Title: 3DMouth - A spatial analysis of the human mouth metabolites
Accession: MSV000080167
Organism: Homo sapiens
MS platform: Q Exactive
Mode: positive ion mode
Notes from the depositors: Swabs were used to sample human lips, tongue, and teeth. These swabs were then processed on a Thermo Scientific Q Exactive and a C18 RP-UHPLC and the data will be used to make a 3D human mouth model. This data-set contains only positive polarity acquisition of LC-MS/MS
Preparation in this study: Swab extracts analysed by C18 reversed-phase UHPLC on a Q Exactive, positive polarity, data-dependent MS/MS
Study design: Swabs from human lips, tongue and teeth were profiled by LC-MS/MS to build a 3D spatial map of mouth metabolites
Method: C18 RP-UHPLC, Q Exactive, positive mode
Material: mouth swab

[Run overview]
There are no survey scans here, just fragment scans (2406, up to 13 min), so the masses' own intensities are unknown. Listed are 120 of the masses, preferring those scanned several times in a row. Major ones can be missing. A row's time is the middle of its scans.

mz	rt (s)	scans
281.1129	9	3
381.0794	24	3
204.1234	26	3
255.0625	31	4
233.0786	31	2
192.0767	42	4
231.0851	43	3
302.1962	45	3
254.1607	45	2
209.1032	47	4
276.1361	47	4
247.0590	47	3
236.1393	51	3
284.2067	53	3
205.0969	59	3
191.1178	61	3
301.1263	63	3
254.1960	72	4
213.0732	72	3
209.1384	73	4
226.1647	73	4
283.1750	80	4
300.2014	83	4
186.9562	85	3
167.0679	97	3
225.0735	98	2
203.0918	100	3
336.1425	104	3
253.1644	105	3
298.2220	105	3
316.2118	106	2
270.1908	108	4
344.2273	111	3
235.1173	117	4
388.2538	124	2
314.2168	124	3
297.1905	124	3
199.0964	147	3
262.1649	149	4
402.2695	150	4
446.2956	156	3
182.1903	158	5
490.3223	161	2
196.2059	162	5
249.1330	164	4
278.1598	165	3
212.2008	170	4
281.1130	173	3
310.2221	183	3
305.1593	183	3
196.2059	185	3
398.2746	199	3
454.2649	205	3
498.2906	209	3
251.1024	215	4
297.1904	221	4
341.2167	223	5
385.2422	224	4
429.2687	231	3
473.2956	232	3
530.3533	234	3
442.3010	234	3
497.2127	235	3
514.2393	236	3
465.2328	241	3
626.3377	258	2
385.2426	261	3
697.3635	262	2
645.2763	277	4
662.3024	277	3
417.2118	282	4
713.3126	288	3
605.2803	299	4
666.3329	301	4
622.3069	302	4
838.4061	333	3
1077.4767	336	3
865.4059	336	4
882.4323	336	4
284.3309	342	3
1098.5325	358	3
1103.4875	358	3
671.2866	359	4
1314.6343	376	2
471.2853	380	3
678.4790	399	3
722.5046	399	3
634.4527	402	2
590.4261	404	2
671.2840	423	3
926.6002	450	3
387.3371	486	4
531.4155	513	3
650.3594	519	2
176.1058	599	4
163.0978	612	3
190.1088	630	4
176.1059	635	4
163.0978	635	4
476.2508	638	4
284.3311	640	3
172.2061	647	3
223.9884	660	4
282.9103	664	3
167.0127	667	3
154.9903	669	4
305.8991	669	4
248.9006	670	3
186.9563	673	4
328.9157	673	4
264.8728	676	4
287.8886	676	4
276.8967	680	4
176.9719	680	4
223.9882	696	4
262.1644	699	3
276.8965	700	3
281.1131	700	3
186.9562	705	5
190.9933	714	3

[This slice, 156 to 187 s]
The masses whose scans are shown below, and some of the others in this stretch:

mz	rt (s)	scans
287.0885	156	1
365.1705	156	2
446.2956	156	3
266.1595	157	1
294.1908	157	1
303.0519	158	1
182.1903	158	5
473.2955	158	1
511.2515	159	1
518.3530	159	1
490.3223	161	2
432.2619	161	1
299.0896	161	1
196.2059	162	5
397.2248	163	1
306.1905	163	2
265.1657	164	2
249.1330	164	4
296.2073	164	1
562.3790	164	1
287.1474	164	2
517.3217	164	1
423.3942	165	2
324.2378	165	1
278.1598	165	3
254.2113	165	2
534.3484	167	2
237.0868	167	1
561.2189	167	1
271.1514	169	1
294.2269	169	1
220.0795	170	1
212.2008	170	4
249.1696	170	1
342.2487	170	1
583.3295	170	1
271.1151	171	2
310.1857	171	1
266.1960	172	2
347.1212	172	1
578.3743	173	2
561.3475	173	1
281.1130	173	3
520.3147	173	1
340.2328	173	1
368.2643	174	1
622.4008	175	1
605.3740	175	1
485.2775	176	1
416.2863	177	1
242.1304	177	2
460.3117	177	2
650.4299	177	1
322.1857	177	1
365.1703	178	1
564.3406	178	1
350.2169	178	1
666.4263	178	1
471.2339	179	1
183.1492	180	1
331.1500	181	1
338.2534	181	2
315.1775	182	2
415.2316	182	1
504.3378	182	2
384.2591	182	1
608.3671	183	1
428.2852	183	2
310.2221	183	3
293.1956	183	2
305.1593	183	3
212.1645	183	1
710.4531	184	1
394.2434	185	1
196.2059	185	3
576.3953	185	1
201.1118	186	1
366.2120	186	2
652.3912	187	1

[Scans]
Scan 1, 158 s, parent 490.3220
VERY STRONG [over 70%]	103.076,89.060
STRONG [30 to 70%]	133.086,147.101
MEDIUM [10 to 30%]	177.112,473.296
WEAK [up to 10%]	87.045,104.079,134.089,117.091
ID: [M+NH4]+ of C21H44O11, probably COCCOCCOCCOCCOCCOCCOCCOCCOCCOCCO. Likely class: Organooxygen compounds.
Candidates for C21H44O11 [M+NH4]+, with the chance of each:
  COCCOCCOCCOCCOCCOCCOCCOCCOCCOCCO 0.75
  not listed 0.25
Peaks:
  87.045 C4H7O2+
  89.060 C4H9O2+
  103.076 C5H11O2+ (piece *CCOCCOC)
  117.091 C6H13O2+
  133.086 C6H13O3+
  147.101 C7H15O3+ (piece *CCOCCOCCOC)
  177.112 C8H17O4+
  473.296 C21H45O11+ (NH3 lost)

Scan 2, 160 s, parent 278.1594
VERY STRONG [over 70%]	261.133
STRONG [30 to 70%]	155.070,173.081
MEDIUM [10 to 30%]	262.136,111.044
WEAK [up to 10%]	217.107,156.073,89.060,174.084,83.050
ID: Tentatively 1,4,7,10-tetraoxacyclohexadecane-11,16-dione, O=C1CCCCC(=O)OCCOCCOCCO1 (C12H20O6, [M+NH4]+).
Candidates for C12H20O6 [M+NH4]+, with the chance of each:
  1,4,7,10-tetraoxacyclohexadecane-11,16-dione, O=C1CCCCC(=O)OCCOCCOCCO1 0.61
  not listed 0.39
Peaks:
  89.060 C4H9O2+
  111.044 C6H7O2+
  217.107 C10H17O5+ (C2H7NO lost)
  261.133 C12H21O6+ (NH3 lost)

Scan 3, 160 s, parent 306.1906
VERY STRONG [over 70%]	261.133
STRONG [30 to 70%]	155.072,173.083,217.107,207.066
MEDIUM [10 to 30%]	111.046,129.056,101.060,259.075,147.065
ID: Ion formula probably C14H28NO6+. The call may need more than this one scan.
Peaks:
  101.060 C5H9O2+
  111.046 C6H7O2+
  129.056 C6H9O3+
  147.065 C6H11O4+
  217.107 C10H17O5+ (C4H11NO lost)
  261.133 C12H21O6+ (C2H7N lost)

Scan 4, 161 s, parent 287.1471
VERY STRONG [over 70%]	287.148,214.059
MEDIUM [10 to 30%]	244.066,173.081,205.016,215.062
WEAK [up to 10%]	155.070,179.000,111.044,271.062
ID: Ion formula probably C13H20N4NaO2+. This ion alone may not settle the call.
Peaks:
  111.044 C6H7O2+
  214.059 C9H9N3NaO2+ (C4H11N lost)
  287.148 C13H20N4NaO2+ precursor

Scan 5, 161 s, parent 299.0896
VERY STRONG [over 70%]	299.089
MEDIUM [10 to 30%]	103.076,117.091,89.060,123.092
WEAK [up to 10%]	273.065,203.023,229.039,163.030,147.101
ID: Appears at about the same time as scan 2, and together they fit one molecule, C12H20O6, as [M+NH4]+ there and [M+K]+ here. That would make the ion C12H20KO6+.

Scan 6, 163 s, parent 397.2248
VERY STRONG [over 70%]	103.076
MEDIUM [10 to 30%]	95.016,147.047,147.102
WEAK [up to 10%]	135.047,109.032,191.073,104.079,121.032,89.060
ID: Ranked ion formulas (unconfirmed): C18H37O7S+, score 0.11.

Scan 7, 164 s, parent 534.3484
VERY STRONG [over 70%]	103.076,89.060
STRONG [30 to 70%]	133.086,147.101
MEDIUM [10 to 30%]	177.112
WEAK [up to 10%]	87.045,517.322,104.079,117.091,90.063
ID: [M+NH4]+ of C23H48O12, probably COCCOCCOCCOCCOCCOCCOCCOCCOCCOCCOCCO.
Candidates for C23H48O12 [M+NH4]+, with the chance of each:
  COCCOCCOCCOCCOCCOCCOCCOCCOCCOCCOCCO 0.77
  not listed 0.23
Peaks:
  87.045 C4H7O2+
  89.060 C4H9O2+
  103.076 C5H11O2+ (piece *CCOCCOC)
  117.091 C6H13O2+
  133.086 C6H13O3+
  147.101 C7H15O3+ (piece *CCOCCOCCOC)
  177.112 C8H17O4+
  517.322 C23H49O12+ (NH3 lost)

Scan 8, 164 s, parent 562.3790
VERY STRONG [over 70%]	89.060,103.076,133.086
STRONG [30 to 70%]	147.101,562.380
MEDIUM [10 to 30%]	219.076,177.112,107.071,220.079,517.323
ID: Ion formula probably C25H56NO12+.
Peaks:
  89.060 C4H9O2+
  103.076 C5H11O2+
  107.071 C4H11O3+
  133.086 C6H13O3+
  147.101 C7H15O3+
  177.112 C8H17O4+
  517.323 C23H49O12+ (C2H7N lost)
  562.380 C25H56NO12+ precursor

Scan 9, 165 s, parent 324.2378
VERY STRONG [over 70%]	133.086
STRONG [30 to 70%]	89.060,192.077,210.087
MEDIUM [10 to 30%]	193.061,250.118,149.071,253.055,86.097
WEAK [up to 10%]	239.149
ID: Ion formula probably C15H34NO6+. This ion alone may not settle the call.
Peaks:
  86.097 C5H12N+
  89.060 C4H9O2+
  133.086 C6H13O3+
  239.149 C10H23O6+ (C5H11N lost)

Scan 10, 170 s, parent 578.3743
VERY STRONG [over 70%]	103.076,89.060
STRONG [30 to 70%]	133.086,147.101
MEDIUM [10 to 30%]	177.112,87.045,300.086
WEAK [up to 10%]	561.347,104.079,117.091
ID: [M+NH4]+ of C25H52O13, probably COCCOCCOCCOCCOCCOCCOCCOCCOCCOCCOCCOCCO.
Candidates for C25H52O13 [M+NH4]+, with the chance of each:
  COCCOCCOCCOCCOCCOCCOCCOCCOCCOCCOCCOCCO 0.70
  not listed 0.30
Peaks:
  87.045 C4H7O2+
  89.060 C4H9O2+
  103.076 C5H11O2+ (piece *CCOCCOC)
  117.091 C6H13O2+
  133.086 C6H13O3+
  147.101 C7H15O3+ (piece *CCOCCOCCOC)
  177.112 C8H17O4+
  561.347 C25H53O13+ (NH3 lost)

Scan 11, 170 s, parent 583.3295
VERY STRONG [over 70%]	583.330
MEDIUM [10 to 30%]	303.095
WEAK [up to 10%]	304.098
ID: Comes out with scan 10, and the two masses fit one molecule, C25H52O13, as [M+NH4]+ there and [M+Na]+ here. Tentatively COCCOCCOCCOCCOCCOCCOCCOCCOCCOCCOCCOCCO (C25H52O13, [M+Na]+). This ion alone may not settle the call.
Peaks:
  303.095 C9H19O11+
  583.330 C25H52NaO13+ precursor

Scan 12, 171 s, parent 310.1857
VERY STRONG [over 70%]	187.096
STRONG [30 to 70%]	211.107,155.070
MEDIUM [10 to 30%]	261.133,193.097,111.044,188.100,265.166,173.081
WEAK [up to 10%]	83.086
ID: The ion is C13H28NO7+. Some main peaks are unassigned, so the spectrum may be mixed.

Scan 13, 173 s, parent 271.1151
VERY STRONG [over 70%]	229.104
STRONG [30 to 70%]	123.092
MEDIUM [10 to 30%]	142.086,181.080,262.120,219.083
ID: Losses from the precursor: C2H2O to 229.104.

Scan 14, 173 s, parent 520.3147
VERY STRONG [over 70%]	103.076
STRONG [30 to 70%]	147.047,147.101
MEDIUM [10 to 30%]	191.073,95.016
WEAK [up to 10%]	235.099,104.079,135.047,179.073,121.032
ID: Ion formula probably C22H50NO10S+.
Peaks:
  95.016 C2H7O2S+
  103.076 C5H11O2+
  121.032 C4H9O2S+
  135.047 C5H11O2S+
  147.047 C6H11O2S+
  147.101 C7H15O3+
  179.073 C7H15O3S+
  191.073 C8H15O3S+

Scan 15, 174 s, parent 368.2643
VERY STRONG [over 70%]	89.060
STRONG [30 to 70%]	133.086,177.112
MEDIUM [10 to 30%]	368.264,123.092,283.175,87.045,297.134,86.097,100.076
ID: Small ions: 89.060 C4H9O2+, 87.045 C4H7O2+, 86.097 C5H12N+. Possible markers: 89.060 (polyethylene glycol unit). Ranked ion formulas (unconfirmed): C17H38NO7+, score 0.36.

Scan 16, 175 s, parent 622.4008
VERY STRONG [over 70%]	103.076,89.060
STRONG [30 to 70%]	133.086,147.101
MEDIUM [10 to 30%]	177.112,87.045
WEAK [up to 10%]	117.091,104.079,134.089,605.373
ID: Tentatively COCCOCCOCCOCCOCCOCCOCCOCCOCCOCCOCCOCCOCCO (C27H56O14, [M+NH4]+). Likely class: Organooxygen compounds.
Candidates for C27H56O14 [M+NH4]+, with the chance of each:
  COCCOCCOCCOCCOCCOCCOCCOCCOCCOCCOCCOCCOCCO 0.65
  not listed 0.35
Peaks:
  87.045 C4H7O2+
  89.060 C4H9O2+
  103.076 C5H11O2+
  117.091 C6H13O2+
  133.086 C6H13O3+
  147.101 C7H15O3+
  177.112 C8H17O4+
  605.373 C27H57O14+ (NH3 lost)

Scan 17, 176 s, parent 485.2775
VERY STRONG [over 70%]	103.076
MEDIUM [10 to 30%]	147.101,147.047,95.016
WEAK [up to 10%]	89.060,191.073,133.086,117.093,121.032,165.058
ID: Ranked ion formulas (unconfirmed): C22H45O9S+, score 0.56. If right, neutral C22H44O9S, [M+H]+. Assuming C22H45O9S+: fragment formulas: 191.073 C8H15O3S+, 147.101 C7H15O3+, 147.047 C6H11O2S+, 103.076 C5H11O2+, 95.016 C2H7O2S+, 89.060 C4H9O2+.

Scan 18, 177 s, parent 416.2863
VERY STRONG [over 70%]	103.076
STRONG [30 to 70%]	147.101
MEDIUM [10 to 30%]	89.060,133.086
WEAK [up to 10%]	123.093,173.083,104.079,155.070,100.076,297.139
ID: Tentatively COCCOCCOCCOCCOCCOCCOCCOCCOC or a related isomer (C18H38O9, [M+NH4]+).
Candidates for C18H38O9 [M+NH4]+, with the chance of each:
  COCCOCCOCCOCCOCCOCCOCCOCCOC 0.36
  not listed 0.64
Peaks:
  89.060 C4H9O2+
  103.076 C5H11O2+
  133.086 C6H13O3+
  147.101 C7H15O3+

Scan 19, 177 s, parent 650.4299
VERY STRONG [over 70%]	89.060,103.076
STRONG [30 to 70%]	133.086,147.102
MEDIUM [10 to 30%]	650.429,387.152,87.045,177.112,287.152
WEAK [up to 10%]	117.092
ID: C29H64NO14+; most likely C29H60O14 as [M+NH4]+. No structure assigned.
Peaks:
  87.045 C4H7O2+
  89.060 C4H9O2+
  103.076 C5H11O2+
  117.092 C6H13O2+
  133.086 C6H13O3+
  147.102 C7H15O3+
  177.112 C8H17O4+
  650.429 C29H64NO14+ precursor

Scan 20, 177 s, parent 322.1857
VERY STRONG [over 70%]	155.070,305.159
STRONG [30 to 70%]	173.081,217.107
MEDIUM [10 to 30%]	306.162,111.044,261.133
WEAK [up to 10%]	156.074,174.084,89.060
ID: Tentatively 1,4,7,10,13-pentaoxacyclononadecane-14,19-dione, O=C1CCCCC(=O)OCCOCCOCCOCCO1 (C14H24O7, [M+NH4]+).
Candidates for C14H24O7 [M+NH4]+, with the chance of each:
  1,4,7,10,13-pentaoxacyclononadecane-14,19-dione, O=C1CCCCC(=O)OCCOCCOCCOCCO1 0.52
  not listed 0.48
Peaks:
  89.060 C4H9O2+
  111.044 C6H7O2+
  217.107 C10H17O5+
  261.133 C12H21O6+ (C2H7NO lost)
  305.159 C14H25O7+ (NH3 lost)

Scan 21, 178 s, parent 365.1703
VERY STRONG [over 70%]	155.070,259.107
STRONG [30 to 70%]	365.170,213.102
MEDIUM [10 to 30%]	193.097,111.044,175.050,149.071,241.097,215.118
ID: C18H25N2O6+; most likely C18H24N2O6 as [M+H]+. No structure assigned.
Peaks:
  111.044 C6H7O2+
  149.071 C8H9N2O+
  175.050 C9H7N2O2+
  193.097 C10H13N2O2+
  213.102 C13H13N2O+
  215.118 C13H15N2O+
  259.107 C14H15N2O3+
  365.170 C18H25N2O6+ precursor

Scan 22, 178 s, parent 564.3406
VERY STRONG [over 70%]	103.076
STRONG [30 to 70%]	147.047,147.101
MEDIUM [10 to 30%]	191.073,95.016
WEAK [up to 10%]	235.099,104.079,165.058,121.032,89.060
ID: Ion formula probably C24H54NO11S+.
Peaks:
  89.060 C4H9O2+
  95.016 C2H7O2S+
  103.076 C5H11O2+
  121.032 C4H9O2S+
  147.047 C6H11O2S+
  147.101 C7H15O3+
  165.058 C6H13O3S+
  191.073 C8H15O3S+

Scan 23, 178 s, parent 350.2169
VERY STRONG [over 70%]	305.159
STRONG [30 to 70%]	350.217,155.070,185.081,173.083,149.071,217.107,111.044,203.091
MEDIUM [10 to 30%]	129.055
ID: Losses from the precursor: C2H7N to 305.159. Ranked ion formulas (unconfirmed): C16H32NO7+, score 0.63. Assuming C16H32NO7+: peaks explained: 305.159 C14H25O7+, 217.107 C10H17O5+, 203.091 C9H15O5+, 185.081 C9H13O4+, 129.055 C6H9O3+, 111.044 C6H7O2+.

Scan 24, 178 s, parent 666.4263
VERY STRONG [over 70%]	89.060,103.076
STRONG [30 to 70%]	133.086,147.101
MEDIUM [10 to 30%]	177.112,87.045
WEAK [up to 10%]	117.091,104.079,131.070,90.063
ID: [M+NH4]+ of C29H60O15, probably COCCOCCOCCOCCOCCOCCOCCOCCOCCOCCOCCOCCOCCOCCO.
Candidates for C29H60O15 [M+NH4]+, with the chance of each:
  COCCOCCOCCOCCOCCOCCOCCOCCOCCOCCOCCOCCOCCOCCO 0.72
  not listed 0.28
Peaks:
  87.045 C4H7O2+
  89.060 C4H9O2+
  103.076 C5H11O2+ (piece *CCOCCOC)
  117.091 C6H13O2+
  131.070 C6H11O3+
  133.086 C6H13O3+
  147.101 C7H15O3+ (piece *CCOCCOCCOC)
  177.112 C8H17O4+

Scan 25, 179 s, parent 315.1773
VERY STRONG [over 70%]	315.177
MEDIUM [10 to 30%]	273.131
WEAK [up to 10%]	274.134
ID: Ion formula probably C14H28NaO6+.
Peaks:
  273.131 C11H22NaO6+ (C3H6 lost)
  315.177 C14H28NaO6+ precursor

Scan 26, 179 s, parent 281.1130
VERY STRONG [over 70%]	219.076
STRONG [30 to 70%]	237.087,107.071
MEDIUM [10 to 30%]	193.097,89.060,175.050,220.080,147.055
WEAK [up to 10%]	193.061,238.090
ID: Ion formula probably C13H17N2O5+. This scan alone may not settle the call.
Candidates, with the chance of each:
  Cc1ccc(NC(=O)OCCO)cc1NC(=O)OCCO as [M+H-H2O]+ 0.24
  C=COC(=O)Nc1cc(NC(=O)OCCO)ccc1C as [M+H]+ (in silico) 0.03
  not listed 0.73
Peaks:
  89.060 C4H9O2+
  107.071 C4H11O3+
  147.055 C8H7N2O+
  175.050 C9H7N2O2+
  193.061 C9H9N2O3+ (C4H8O2 lost)
  193.097 C10H13N2O2+ (C3H4O3 lost)
  219.076 C11H11N2O3+ (C2H6O2 lost)
  237.087 C11H13N2O4+ (C2H4O lost)

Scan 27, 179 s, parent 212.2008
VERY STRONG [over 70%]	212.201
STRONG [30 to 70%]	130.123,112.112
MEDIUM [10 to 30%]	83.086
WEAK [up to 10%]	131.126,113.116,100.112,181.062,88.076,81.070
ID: C13H26NO+; most likely C13H25NO as [M+H]+. No structure assigned.
Peaks:
  83.086 C6H11+
  100.112 C6H14N+
  112.112 C7H14N+
  130.123 C7H16NO+ (C6H10 lost)
  212.201 C13H26NO+ precursor

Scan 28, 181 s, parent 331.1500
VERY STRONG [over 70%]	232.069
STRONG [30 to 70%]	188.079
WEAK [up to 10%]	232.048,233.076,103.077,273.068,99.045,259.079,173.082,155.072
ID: Ranked ion formulas (unconfirmed): C14H23N2O7+, score 0.20.

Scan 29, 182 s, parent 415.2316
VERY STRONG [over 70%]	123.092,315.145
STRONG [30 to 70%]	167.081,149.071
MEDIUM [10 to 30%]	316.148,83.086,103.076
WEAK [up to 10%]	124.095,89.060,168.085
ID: Ion formula probably C22H31N4O4+.
Peaks:
  83.086 C6H11+
  103.076 C5H11O2+
  123.092 C7H11N2+
  149.071 C8H9N2O+
  167.081 C8H11N2O2+
  315.145 C16H19N4O3+

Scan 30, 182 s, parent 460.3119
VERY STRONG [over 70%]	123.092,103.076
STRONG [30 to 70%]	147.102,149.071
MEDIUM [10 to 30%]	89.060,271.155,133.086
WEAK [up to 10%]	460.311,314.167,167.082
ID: Ion formula probably C20H46NO10+. This ion alone may not settle the call.
Peaks:
  89.060 C4H9O2+
  103.076 C5H11O2+
  133.086 C6H13O3+
  147.102 C7H15O3+
  460.311 C20H46NO10+ precursor

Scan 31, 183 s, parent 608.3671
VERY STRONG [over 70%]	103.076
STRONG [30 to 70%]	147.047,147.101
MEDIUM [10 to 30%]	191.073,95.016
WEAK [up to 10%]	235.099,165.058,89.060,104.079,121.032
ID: Ion formula probably C26H58NO12S+.
Peaks:
  89.060 C4H9O2+
  95.016 C2H7O2S+
  103.076 C5H11O2+
  121.032 C4H9O2S+
  147.047 C6H11O2S+
  147.101 C7H15O3+
  165.058 C6H13O3S+
  191.073 C8H15O3S+
  235.099 C10H19O4S+

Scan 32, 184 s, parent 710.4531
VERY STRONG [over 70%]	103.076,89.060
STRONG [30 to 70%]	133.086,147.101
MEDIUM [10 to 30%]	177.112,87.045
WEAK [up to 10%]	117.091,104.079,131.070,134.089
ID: Tentatively COCCOCCOCCOCCOCCOCCOCCOCCOCCOCCOCCOCCOCCOCCOCCO (C31H64O16, [M+NH4]+). Likely class: Organooxygen compounds.
Candidates for C31H64O16 [M+NH4]+, with the chance of each:
  COCCOCCOCCOCCOCCOCCOCCOCCOCCOCCOCCOCCOCCOCCOCCO 0.62
  not listed 0.38
Peaks:
  87.045 C4H7O2+
  89.060 C4H9O2+
  103.076 C5H11O2+
  117.091 C6H13O2+
  131.070 C6H11O3+
  133.086 C6H13O3+
  147.101 C7H15O3+
  177.112 C8H17O4+

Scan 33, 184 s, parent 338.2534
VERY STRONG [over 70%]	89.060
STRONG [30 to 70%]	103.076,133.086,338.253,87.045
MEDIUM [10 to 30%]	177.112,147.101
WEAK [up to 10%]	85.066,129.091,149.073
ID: Ion formula probably C16H36NO6+.
Candidates for C16H32O6 [M+NH4]+, with the chance of each:
  C=CCOCCOCCOCCOCCOCCOC(C)C 0.13
  C=CCOCCOCCOCCOCCOCCOCCC (in silico) 0.09
  not listed 0.78
Peaks:
  85.066 C5H9O+
  87.045 C4H7O2+
  89.060 C4H9O2+
  103.076 C5H11O2+
  129.091 C7H13O2+
  133.086 C6H13O3+
  147.101 C7H15O3+
  177.112 C8H17O4+
  338.253 C16H36NO6+ precursor

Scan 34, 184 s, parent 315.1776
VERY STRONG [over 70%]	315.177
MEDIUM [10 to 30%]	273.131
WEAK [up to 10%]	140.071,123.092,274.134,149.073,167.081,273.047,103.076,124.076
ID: C14H28NaO6+; most likely C14H28O6 as [M+Na]+. No structure assigned. This ion alone may not settle the call.
Peaks:
  103.076 C5H11O2+
  273.131 C11H22NaO6+ (C3H6 lost)
  315.177 C14H28NaO6+ precursor

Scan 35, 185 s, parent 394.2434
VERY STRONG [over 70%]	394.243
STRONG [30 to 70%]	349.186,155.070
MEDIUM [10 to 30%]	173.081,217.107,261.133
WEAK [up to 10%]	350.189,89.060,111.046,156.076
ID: Ion formula probably C18H36NO8+. This scan alone may not settle the call.
Peaks:
  89.060 C4H9O2+
  111.046 C6H7O2+
  217.107 C10H17O5+
  261.133 C12H21O6+
  349.186 C16H29O8+ (C2H7N lost)
  394.243 C18H36NO8+ precursor

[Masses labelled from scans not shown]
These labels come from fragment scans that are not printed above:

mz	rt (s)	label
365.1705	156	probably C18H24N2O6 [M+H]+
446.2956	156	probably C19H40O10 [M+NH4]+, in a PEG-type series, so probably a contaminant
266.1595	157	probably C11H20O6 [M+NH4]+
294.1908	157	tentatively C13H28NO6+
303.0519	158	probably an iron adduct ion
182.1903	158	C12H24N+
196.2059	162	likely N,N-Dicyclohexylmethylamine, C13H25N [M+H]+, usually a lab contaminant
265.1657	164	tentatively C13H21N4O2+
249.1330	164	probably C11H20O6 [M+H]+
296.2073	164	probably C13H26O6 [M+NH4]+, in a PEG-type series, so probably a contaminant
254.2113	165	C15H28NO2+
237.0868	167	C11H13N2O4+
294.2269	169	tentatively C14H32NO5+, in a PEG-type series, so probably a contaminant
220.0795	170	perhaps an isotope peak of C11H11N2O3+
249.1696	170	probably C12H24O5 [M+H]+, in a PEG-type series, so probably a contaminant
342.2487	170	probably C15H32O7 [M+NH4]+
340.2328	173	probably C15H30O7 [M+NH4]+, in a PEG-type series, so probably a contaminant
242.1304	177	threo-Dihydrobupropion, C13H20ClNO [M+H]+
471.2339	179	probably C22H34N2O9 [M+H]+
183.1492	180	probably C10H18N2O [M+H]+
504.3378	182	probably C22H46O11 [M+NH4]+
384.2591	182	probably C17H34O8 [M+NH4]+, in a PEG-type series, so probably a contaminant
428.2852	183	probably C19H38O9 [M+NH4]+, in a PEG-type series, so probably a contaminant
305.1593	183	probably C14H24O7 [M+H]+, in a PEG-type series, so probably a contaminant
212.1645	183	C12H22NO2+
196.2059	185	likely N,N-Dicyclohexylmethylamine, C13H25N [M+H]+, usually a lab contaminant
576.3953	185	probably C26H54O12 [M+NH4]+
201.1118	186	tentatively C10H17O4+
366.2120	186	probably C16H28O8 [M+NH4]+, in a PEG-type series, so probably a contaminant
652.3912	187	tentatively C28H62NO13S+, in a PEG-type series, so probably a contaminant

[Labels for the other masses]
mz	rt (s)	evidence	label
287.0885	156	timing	probably [M+K]+ of the molecule that gives 266.1595 (C11H20O6)
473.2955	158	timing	probably [M+H]+ of the molecule that gives 490.3223 (likely COCCOCCOCCOCCOCCOCCOCCOCCOCCOCCO), usually a lab contaminant
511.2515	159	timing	probably [M+K]+ of the molecule that gives 490.3223 (likely COCCOCCOCCOCCOCCOCCOCCOCCOCCOCCO), usually a lab contaminant
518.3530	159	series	probably a PEG-type polymer or detergent, one of a series 44.026 Da apart in neutral mass
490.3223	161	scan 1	likely COCCOCCOCCOCCOCCOCCOCCOCCOCCOCCO, C21H44O11 [M+NH4]+, usually a lab contaminant
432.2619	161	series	probably a PEG-type polymer or detergent, one of a series 44.026 Da apart in neutral mass
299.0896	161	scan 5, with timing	probably [M+K]+ of the molecule that gives 278.1598 (tentatively 1,4,7,10-tetraoxacyclohexadecane-11,16-dione), usually a lab contaminant
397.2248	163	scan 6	unassigned
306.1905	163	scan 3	tentatively C14H28NO6+, in a PEG-type series, so probably a contaminant
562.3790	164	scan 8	tentatively C25H56NO12+, in a PEG-type series, so probably a contaminant
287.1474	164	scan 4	tentatively C13H20N4NaO2+
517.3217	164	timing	probably [M+H]+ of the molecule that gives 534.3484 (likely COCCOCCOCCOCCOCCOCCOCCOCCOCCOCCOCCO), usually a lab contaminant
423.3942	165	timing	probably [2M+H]+ of the molecule that gives 212.2008 (C13H25NO)
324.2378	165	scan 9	tentatively C15H34NO6+
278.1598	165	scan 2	tentatively 1,4,7,10-tetraoxacyclohexadecane-11,16-dione, C12H20O6 [M+NH4]+, usually a lab contaminant
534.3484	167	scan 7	likely COCCOCCOCCOCCOCCOCCOCCOCCOCCOCCOCCO, C23H48O12 [M+NH4]+, usually a lab contaminant
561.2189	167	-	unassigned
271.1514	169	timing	probably [M+Na]+ of the molecule that gives 249.1696 (C12H24O5), in a PEG-type series, so probably a contaminant
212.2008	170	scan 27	probably C13H25NO [M+H]+
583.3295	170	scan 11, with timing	probably [M+Na]+ of the molecule that gives 578.3743 (likely COCCOCCOCCOCCOCCOCCOCCOCCOCCOCCOCCOCCO), usually a lab contaminant
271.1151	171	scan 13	unassigned
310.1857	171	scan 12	probably C13H28NO7+ (the spectrum may be mixed)
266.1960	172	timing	probably [M+NH4]+ of the molecule that gives 249.1696 (C12H24O5), in a PEG-type series, so probably a contaminant
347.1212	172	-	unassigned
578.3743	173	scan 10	likely COCCOCCOCCOCCOCCOCCOCCOCCOCCOCCOCCOCCO, C25H52O13 [M+NH4]+, usually a lab contaminant
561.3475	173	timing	probably [M+H]+ of the molecule that gives 578.3743 (likely COCCOCCOCCOCCOCCOCCOCCOCCOCCOCCOCCOCCO), usually a lab contaminant
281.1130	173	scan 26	tentatively C13H17N2O5+
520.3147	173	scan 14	tentatively C22H50NO10S+, in a PEG-type series, so probably a contaminant
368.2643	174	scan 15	unassigned
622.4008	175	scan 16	tentatively COCCOCCOCCOCCOCCOCCOCCOCCOCCOCCOCCOCCOCCO, C27H56O14 [M+NH4]+, usually a lab contaminant
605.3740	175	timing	probably [M+H]+ of the molecule that gives 622.4008 (tentatively COCCOCCOCCOCCOCCOCCOCCOCCOCCOCCOCCOCCOCCO), usually a lab contaminant
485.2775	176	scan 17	unassigned
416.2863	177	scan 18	tentatively COCCOCCOCCOCCOCCOCCOCCOCCOC or an isomer, C18H38O9 [M+NH4]+, usually a lab contaminant
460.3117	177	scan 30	tentatively C20H46NO10+
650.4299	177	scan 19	probably C29H60O14 [M+NH4]+
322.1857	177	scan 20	tentatively 1,4,7,10,13-pentaoxacyclononadecane-14,19-dione, C14H24O7 [M+NH4]+, usually a lab contaminant
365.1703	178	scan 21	probably C18H24N2O6 [M+H]+
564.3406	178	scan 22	tentatively C24H54NO11S+, in a PEG-type series, so probably a contaminant
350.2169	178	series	probably a PEG-type polymer or detergent, one of a series 44.026 Da apart in neutral mass
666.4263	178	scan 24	likely COCCOCCOCCOCCOCCOCCOCCOCCOCCOCCOCCOCCOCCOCCO, C29H60O15 [M+NH4]+, usually a lab contaminant
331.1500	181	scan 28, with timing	probably [M+K]+ of the molecule that gives 315.1775 (C14H28O6)
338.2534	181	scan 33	tentatively C16H36NO6+, in a PEG-type series, so probably a contaminant
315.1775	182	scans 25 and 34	probably C14H28O6 [M+Na]+
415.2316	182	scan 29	tentatively C22H31N4O4+
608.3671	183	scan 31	tentatively C26H58NO12S+, in a PEG-type series, so probably a contaminant
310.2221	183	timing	probably [M+NH4]+ of the molecule that gives 315.1775 (C14H28O6)
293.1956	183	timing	probably [M+H]+ of the molecule that gives 315.1775 (C14H28O6)
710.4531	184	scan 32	tentatively COCCOCCOCCOCCOCCOCCOCCOCCOCCOCCOCCOCCOCCOCCOCCO, C31H64O16 [M+NH4]+, usually a lab contaminant
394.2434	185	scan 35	tentatively C18H36NO8+, in a PEG-type series, so probably a contaminant

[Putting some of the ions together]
- At 157 s, 2 masses probably come from one molecule, C11H20O6: 266.1595 [M+NH4]+ and 287.0885 [M+K]+.
- At 161 s, 3 masses probably come from one molecule, likely COCCOCCOCCOCCOCCOCCOCCOCCOCCOCCO (C21H44O11), usually a lab contaminant: 490.3223 [M+NH4]+, 473.2955 [M+H]+ and 511.2515 [M+K]+.
- At 165 s, 2 masses probably come from one molecule, tentatively 1,4,7,10-tetraoxacyclohexadecane-11,16-dione (C12H20O6), usually a lab contaminant: 278.1598 [M+NH4]+ and 299.0896 [M+K]+.
- At 167 s, 2 masses probably come from one molecule, likely COCCOCCOCCOCCOCCOCCOCCOCCOCCOCCOCCO (C23H48O12), usually a lab contaminant: 534.3484 [M+NH4]+ and 517.3217 [M+H]+.
- At 170 s, 2 masses probably come from one molecule, C13H25NO: 212.2008 [M+H]+ and 423.3942 [2M+H]+.
- At 170 s, 3 masses probably come from one molecule, C12H24O5, in a PEG-type series, so probably a contaminant: 249.1696 [M+H]+, 271.1514 [M+Na]+ and 266.1960 [M+NH4]+.
- At 173 s, 3 masses probably come from one molecule, likely COCCOCCOCCOCCOCCOCCOCCOCCOCCOCCOCCOCCO (C25H52O13), usually a lab contaminant: 578.3743 [M+NH4]+, 561.3475 [M+H]+ and 583.3295 [M+Na]+.
- At 175 s, 2 masses probably come from one molecule, tentatively COCCOCCOCCOCCOCCOCCOCCOCCOCCOCCOCCOCCOCCO (C27H56O14), usually a lab contaminant: 622.4008 [M+NH4]+ and 605.3740 [M+H]+.
- At 182 s, 4 masses probably come from one molecule, C14H28O6: 315.1775 [M+Na]+, 293.1956 [M+H]+, 310.2221 [M+NH4]+ and 331.1500 [M+K]+.